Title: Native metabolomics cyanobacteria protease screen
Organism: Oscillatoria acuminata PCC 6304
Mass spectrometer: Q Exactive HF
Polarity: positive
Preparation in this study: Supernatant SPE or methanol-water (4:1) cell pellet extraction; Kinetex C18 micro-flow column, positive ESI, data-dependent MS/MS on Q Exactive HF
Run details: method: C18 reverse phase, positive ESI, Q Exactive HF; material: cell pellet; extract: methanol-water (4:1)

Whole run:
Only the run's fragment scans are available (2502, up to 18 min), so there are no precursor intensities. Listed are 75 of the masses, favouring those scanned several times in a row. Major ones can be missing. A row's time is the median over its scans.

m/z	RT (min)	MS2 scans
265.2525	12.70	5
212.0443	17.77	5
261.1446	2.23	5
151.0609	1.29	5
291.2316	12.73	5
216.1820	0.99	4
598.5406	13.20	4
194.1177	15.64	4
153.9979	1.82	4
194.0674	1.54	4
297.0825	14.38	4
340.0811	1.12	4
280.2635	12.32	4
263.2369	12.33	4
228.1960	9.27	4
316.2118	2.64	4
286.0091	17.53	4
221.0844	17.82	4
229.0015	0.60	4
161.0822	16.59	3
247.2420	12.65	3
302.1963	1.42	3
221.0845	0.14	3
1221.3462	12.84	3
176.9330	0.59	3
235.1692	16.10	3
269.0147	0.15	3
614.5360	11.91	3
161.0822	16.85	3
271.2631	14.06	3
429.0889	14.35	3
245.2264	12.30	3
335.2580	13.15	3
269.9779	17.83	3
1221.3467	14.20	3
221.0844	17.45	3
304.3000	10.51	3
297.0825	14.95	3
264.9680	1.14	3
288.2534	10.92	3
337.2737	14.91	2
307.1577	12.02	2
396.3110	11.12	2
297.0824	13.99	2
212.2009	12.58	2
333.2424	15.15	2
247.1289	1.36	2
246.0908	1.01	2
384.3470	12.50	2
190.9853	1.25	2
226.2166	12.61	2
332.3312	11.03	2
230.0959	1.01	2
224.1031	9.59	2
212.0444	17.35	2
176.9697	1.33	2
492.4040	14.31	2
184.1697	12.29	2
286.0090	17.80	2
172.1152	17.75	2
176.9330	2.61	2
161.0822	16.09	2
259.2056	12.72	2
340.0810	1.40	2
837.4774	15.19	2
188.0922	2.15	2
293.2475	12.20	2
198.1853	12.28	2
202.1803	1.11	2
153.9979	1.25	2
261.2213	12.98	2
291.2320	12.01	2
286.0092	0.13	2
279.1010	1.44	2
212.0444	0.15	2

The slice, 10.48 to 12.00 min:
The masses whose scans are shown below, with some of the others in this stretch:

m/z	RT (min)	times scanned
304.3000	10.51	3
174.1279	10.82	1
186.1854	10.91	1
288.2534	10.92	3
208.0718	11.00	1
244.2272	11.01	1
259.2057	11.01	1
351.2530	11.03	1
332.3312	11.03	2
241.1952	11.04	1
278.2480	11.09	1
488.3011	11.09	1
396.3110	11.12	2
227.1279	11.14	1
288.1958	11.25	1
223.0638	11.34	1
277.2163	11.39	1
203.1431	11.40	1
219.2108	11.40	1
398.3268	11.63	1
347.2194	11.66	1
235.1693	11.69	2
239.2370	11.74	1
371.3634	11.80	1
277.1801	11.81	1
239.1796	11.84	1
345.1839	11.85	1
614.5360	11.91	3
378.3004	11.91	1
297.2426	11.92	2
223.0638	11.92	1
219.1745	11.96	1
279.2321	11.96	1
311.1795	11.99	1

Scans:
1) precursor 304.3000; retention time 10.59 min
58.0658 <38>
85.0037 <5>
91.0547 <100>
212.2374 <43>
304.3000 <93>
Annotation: Benzododecinium, CCCCCCCCCCCC[N+](C)(C)Cc1ccccc1 or a close isomer (C21H38N, [M]+).
Peak assignments:
  304.3000: C21H38N+ (precursor)
  212.2374: C14H30N+ loss of C7H8
  91.0547: C7H7+
  58.0658: C3H8N+

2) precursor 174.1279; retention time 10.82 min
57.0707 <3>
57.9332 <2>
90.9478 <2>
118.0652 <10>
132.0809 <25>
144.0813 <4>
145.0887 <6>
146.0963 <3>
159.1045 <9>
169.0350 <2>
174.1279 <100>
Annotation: Likely 2,2,4-Trimethyl-1,2-dihydroquinoline, CC1=CC(C)(C)Nc2ccccc21 (C12H15N, [M+H]+).
Peak assignments:
  174.1279: C12H16N+ (precursor)
  159.1045: C11H13N+•
  146.0963: C10H12N+ loss of C2H4
  145.0887: C10H11N+•
  144.0813: C10H10N+ loss of C2H6
  132.0809: C9H10N+ loss of C3H6
  118.0652: C8H8N+ loss of C4H8
  57.0707: C4H9+ loss of C8H7N
Chance of each structure for C12H15N [M+H]+:
  2,2,4-Trimethyl-1,2-dihydroquinoline, CC1=CC(C)(C)Nc2ccccc21, p=0.85
  other, p=0.15

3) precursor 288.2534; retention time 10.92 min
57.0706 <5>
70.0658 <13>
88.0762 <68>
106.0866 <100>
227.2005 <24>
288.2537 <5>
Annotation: [M+H]+, C16H33NO3, CCCCCCCCCCCC(=O)N(CCO)CCO, Lauryl diethanolamide [level 2] The spectrum does not place double bonds or branches.
Peak assignments:
  288.2537: C16H34NO3+ (precursor)
  227.2005: C14H27O2+ loss of C2H7NO
  106.0866: C4H12NO2+ loss of C12H22O
  88.0762: C4H10NO+
  70.0658: C4H8N+
  57.0706: C4H9+

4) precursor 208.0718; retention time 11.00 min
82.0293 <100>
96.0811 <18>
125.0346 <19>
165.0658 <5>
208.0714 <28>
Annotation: Ion C9H10N3O3+, likely [M+H]+ of C9H9N3O3; structure open.
Peak assignments:
  208.0714: C9H10N3O3+ (precursor)
  165.0658: C8H9N2O2+ loss of HNCO
  125.0346: C5H5N2O2+ loss of C4H5NO
  96.0811: C6H10N+ loss of C3N2O3
  82.0293: C4H4NO+ loss of C5H6N2O2

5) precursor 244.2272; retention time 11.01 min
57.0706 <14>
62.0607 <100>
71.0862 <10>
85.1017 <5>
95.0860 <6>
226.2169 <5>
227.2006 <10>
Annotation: C14H29NO2, seen as [M+H]+. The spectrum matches N-lauroylethanolamine, CCCCCCCCCCCC(=O)NCCO (MSI level 2). Chain isomers are possible.
Peak assignments:
  227.2006: C14H27O2+ loss of NH3
  226.2169: C14H28NO+ loss of H2O
  95.0860: C7H11+
  71.0862: C5H11+ loss of C9H19NO2
  62.0607: C2H8NO+ loss of C12H22O
  57.0706: C4H9+ loss of C10H21NO2

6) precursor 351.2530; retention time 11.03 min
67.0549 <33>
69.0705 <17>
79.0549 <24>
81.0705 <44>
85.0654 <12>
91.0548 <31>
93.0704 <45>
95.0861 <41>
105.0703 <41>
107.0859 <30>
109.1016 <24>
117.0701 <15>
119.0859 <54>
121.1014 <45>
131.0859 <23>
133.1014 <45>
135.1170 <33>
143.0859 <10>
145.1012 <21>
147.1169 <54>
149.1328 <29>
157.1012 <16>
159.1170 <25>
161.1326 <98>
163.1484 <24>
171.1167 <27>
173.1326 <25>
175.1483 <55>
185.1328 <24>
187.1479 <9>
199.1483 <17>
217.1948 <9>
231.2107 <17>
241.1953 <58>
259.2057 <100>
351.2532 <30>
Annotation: Probably MG 18:4, C21H34O4, as [M+H]+.
Peak assignments:
  351.2532: C21H35O4+ (precursor)
  259.2057: C18H27O+ loss of C3H8O3
  241.1953: C18H25+
  231.2107: C17H27+ loss of C4H8O4
  217.1948: C16H25+ loss of C5H10O4
  187.1479: C14H19+ loss of C7H16O4
  185.1328: C14H17+
  175.1483: C13H19+ loss of C8H16O4
  173.1326: C13H17+ loss of C8H18O4
  171.1167: C13H15+
  163.1484: C12H19+ loss of C9H16O4
  161.1326: C12H17+ loss of C9H18O4
  159.1170: C12H15+ loss of C9H20O4
  157.1012: C12H13+
  149.1328: C11H17+
  147.1169: C11H15+
  145.1012: C11H13+
  143.0859: C11H11+
  135.1170: C10H15+
  133.1014: C10H13+
  131.0859: C10H11+
  121.1014: C9H13+
  119.0859: C9H11+
  117.0701: C9H9+
  109.1016: C8H13+
  107.0859: C8H11+
  105.0703: C8H9+
  95.0861: C7H11+
  93.0704: C7H9+
  91.0548: C7H7+
  85.0654: C5H9O+
  81.0705: C6H9+
  79.0549: C6H7+
  69.0705: C5H9+
  67.0549: C5H7+

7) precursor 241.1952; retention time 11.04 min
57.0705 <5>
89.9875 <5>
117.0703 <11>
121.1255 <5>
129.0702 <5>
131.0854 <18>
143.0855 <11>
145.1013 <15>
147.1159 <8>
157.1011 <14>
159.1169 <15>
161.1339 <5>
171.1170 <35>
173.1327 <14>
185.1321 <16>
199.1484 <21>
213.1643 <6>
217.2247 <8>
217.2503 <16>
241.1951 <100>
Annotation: The ion is C18H25+.
Peak assignments:
  241.1951: C18H25+ (precursor)
  213.1643: C16H21+ loss of C2H4
  199.1484: C15H19+ loss of C3H6
  185.1321: C14H17+ loss of C4H8
  173.1327: C13H17+ loss of C5H8
  171.1170: C13H15+ loss of C5H10
  161.1339: C12H17+ loss of C6H8
  159.1169: C12H15+ loss of C6H10
  157.1011: C12H13+ loss of C6H12
  145.1013: C11H13+ loss of C7H12
  143.0855: C11H11+ loss of C7H14
  131.0854: C10H11+ loss of C8H14
  129.0702: C10H9+ loss of C8H16
  117.0703: C9H9+ loss of C9H16
  57.0705: C4H9+ loss of C14H16

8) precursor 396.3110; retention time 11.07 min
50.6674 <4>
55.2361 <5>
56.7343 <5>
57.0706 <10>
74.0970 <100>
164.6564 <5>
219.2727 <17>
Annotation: The ion is C23H42NO4+.
Peak assignments:
  74.0970: C4H12N+
  57.0706: C4H9+

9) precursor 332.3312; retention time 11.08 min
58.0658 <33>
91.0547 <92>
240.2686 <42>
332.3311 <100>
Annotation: Benzyl-dimethyl-tetradecylammonium, CCCCCCCCCCCCCC[N+](C)(C)Cc1ccccc1 or a close isomer (C23H42N, [M]+).
Peak assignments:
  332.3311: C23H42N+ (precursor)
  240.2686: C16H34N+ loss of C7H8
  91.0547: C7H7+
  58.0658: C3H8N+

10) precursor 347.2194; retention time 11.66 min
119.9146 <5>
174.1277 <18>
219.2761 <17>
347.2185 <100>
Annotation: Best ion formula, uncertain: C19H32NaO4+. Another ion of the same compound would help confirm this.

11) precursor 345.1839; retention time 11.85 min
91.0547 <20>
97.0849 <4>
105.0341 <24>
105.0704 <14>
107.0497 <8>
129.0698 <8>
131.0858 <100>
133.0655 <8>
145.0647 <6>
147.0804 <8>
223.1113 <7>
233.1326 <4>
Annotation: Best ion formula, uncertain: C24H25O2+.
Peak assignments:
  233.1326: C18H17+ loss of C6H8O2
  147.0804: C10H11O+ loss of C14H14O
  145.0647: C10H9O+
  133.0655: C9H9O+
  131.0858: C10H11+
  129.0698: C10H9+
  107.0497: C7H7O+
  105.0704: C8H9+
  105.0341: C7H5O+
  91.0547: C7H7+

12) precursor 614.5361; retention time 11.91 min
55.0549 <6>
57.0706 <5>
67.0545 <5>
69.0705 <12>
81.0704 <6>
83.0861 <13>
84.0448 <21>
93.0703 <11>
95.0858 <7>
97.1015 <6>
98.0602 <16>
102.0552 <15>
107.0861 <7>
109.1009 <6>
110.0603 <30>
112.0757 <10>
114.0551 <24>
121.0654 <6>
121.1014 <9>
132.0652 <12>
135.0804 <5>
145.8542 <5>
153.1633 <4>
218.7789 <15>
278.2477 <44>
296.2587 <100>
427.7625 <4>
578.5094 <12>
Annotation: A weak lead: Cer 36:1;O5, C36H71NO6, [M+H]+.
Peak assignments:
  296.2587: C18H34NO2+
  278.2477: C18H32NO+
  153.1633: C11H21+
  135.0804: C9H11O+
  132.0652: C5H10NO3+
  121.1014: C9H13+
  121.0654: C8H9O+
  114.0551: C5H8NO2+
  112.0757: C6H10NO+
  110.0603: C6H8NO+
  109.1009: C8H13+
  107.0861: C8H11+
  102.0552: C4H8NO2+
  98.0602: C5H8NO+
  97.1015: C7H13+
  95.0858: C7H11+
  93.0703: C7H9+
  84.0448: C4H6NO+
  83.0861: C6H11+
  81.0704: C6H9+
  69.0705: C5H9+
  67.0545: C5H7+
  57.0706: C4H9+
  55.0549: C4H7+

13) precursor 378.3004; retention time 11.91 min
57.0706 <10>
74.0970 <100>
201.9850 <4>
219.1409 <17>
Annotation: Best ion formula, uncertain: C23H40NO3+.
Peak assignments:
  74.0970: C4H12N+
  57.0706: C4H9+

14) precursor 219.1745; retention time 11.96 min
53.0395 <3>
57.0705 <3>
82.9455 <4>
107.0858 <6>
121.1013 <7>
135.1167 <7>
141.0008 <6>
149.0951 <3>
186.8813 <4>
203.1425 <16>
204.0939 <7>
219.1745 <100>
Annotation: The ion is C15H23O+.

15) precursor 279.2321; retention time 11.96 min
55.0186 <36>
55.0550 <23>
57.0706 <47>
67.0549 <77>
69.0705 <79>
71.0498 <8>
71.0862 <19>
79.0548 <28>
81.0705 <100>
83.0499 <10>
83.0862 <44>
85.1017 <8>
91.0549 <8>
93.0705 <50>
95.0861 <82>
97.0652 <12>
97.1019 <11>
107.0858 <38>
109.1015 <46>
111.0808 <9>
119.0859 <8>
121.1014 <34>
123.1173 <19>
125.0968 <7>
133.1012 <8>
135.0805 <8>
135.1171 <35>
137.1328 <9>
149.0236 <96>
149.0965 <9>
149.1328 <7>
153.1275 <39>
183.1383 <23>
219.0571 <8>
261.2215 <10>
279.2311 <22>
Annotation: A weak lead: FA 18:2;O, C18H32O3, [M+H-H2O]+.
Peak assignments:
  279.2311: C18H31O2+ (precursor)
  261.2215: C18H29O+ loss of H2O
  183.1383: C11H19O2+ loss of C7H12
  153.1275: C10H17O+ loss of C8H14O
  149.1328: C11H17+ loss of C7H14O2
  149.0965: C10H13O+ loss of C8H18O
  137.1328: C10H17+ loss of C8H14O2
  135.1171: C10H15+ loss of C8H16O2
  135.0805: C9H11O+ loss of C9H20O
  133.1012: C10H13+ loss of C8H18O2
  125.0968: C8H13O+ loss of C10H18O
  123.1173: C9H15+ loss of C9H16O2
  121.1014: C9H13+ loss of C9H18O2
  119.0859: C9H11+ loss of C9H20O2
  111.0808: C7H11O+ loss of C11H20O
  109.1015: C8H13+ loss of C10H18O2
  107.0858: C8H11+ loss of C10H20O2
  97.1019: C7H13+ loss of C11H18O2
  97.0652: C6H9O+ loss of C12H22O
  95.0861: C7H11+ loss of C11H20O2
  93.0705: C7H9+ loss of C11H22O2
  91.0549: C7H7+ loss of C11H24O2
  85.1017: C6H13+ loss of C12H18O2
  83.0862: C6H11+ loss of C12H20O2
  83.0499: C5H7O+ loss of C13H24O
  81.0705: C6H9+ loss of C12H22O2
  79.0548: C6H7+
  71.0862: C5H11+
  71.0498: C4H7O+
  69.0705: C5H9+
  67.0549: C5H7+
  57.0706: C4H9+
  55.0550: C4H7+
  55.0186: C3H3O+

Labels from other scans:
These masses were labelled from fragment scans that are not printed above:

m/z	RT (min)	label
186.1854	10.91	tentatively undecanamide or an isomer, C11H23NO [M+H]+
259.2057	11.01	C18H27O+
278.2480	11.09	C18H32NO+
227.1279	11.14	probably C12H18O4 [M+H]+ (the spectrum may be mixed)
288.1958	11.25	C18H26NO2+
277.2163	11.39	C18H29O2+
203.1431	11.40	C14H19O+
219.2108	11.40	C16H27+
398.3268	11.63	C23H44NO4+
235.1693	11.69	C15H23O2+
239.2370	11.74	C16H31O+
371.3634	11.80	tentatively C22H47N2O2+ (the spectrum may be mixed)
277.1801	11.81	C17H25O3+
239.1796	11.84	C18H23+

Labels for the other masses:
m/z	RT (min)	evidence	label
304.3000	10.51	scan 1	Benzododecinium or an isomer, C21H38N [M]+, usually a lab contaminant
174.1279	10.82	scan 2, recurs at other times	likely 2,2,4-Trimethyl-1,2-dihydroquinoline, C12H15N [M+H]+, usually a lab contaminant (perhaps background, or a peak's tail)
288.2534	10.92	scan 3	putatively Lauryl diethanolamide or an isomer, C16H33NO3 [M+H]+, usually a lab contaminant
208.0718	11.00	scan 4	probably C9H9N3O3 [M+H]+
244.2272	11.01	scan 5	putatively N-lauroylethanolamine or an isomer, C14H29NO2 [M+H]+
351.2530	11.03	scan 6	likely MG 18:4, C21H34O4 [M+H]+
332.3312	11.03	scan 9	Benzyl-dimethyl-tetradecylammonium or an isomer, C23H42N [M]+, usually a lab contaminant
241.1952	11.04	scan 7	C18H25+
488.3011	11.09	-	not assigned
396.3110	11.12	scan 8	C23H42NO4+
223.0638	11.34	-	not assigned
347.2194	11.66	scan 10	tentatively C19H32NaO4+
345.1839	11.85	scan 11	tentatively C24H25O2+
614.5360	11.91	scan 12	tentatively Cer 36:1;O5, C36H71NO6 [M+H]+
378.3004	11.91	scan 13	tentatively C23H40NO3+
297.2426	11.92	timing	probably [M+H]+ of the molecule that gives 279.2321 (tentatively FA 18:2;O)
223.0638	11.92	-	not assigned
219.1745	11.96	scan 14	probably C15H23O+
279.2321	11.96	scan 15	tentatively FA 18:2;O, C18H32O3 [M+H-H2O]+
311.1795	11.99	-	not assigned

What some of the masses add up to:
- At 11.96 min, 2 masses probably come from one molecule, tentatively FA 18:2;O (C18H32O3): 279.2321 [M+H-H2O]+ and 297.2426 [M+H]+.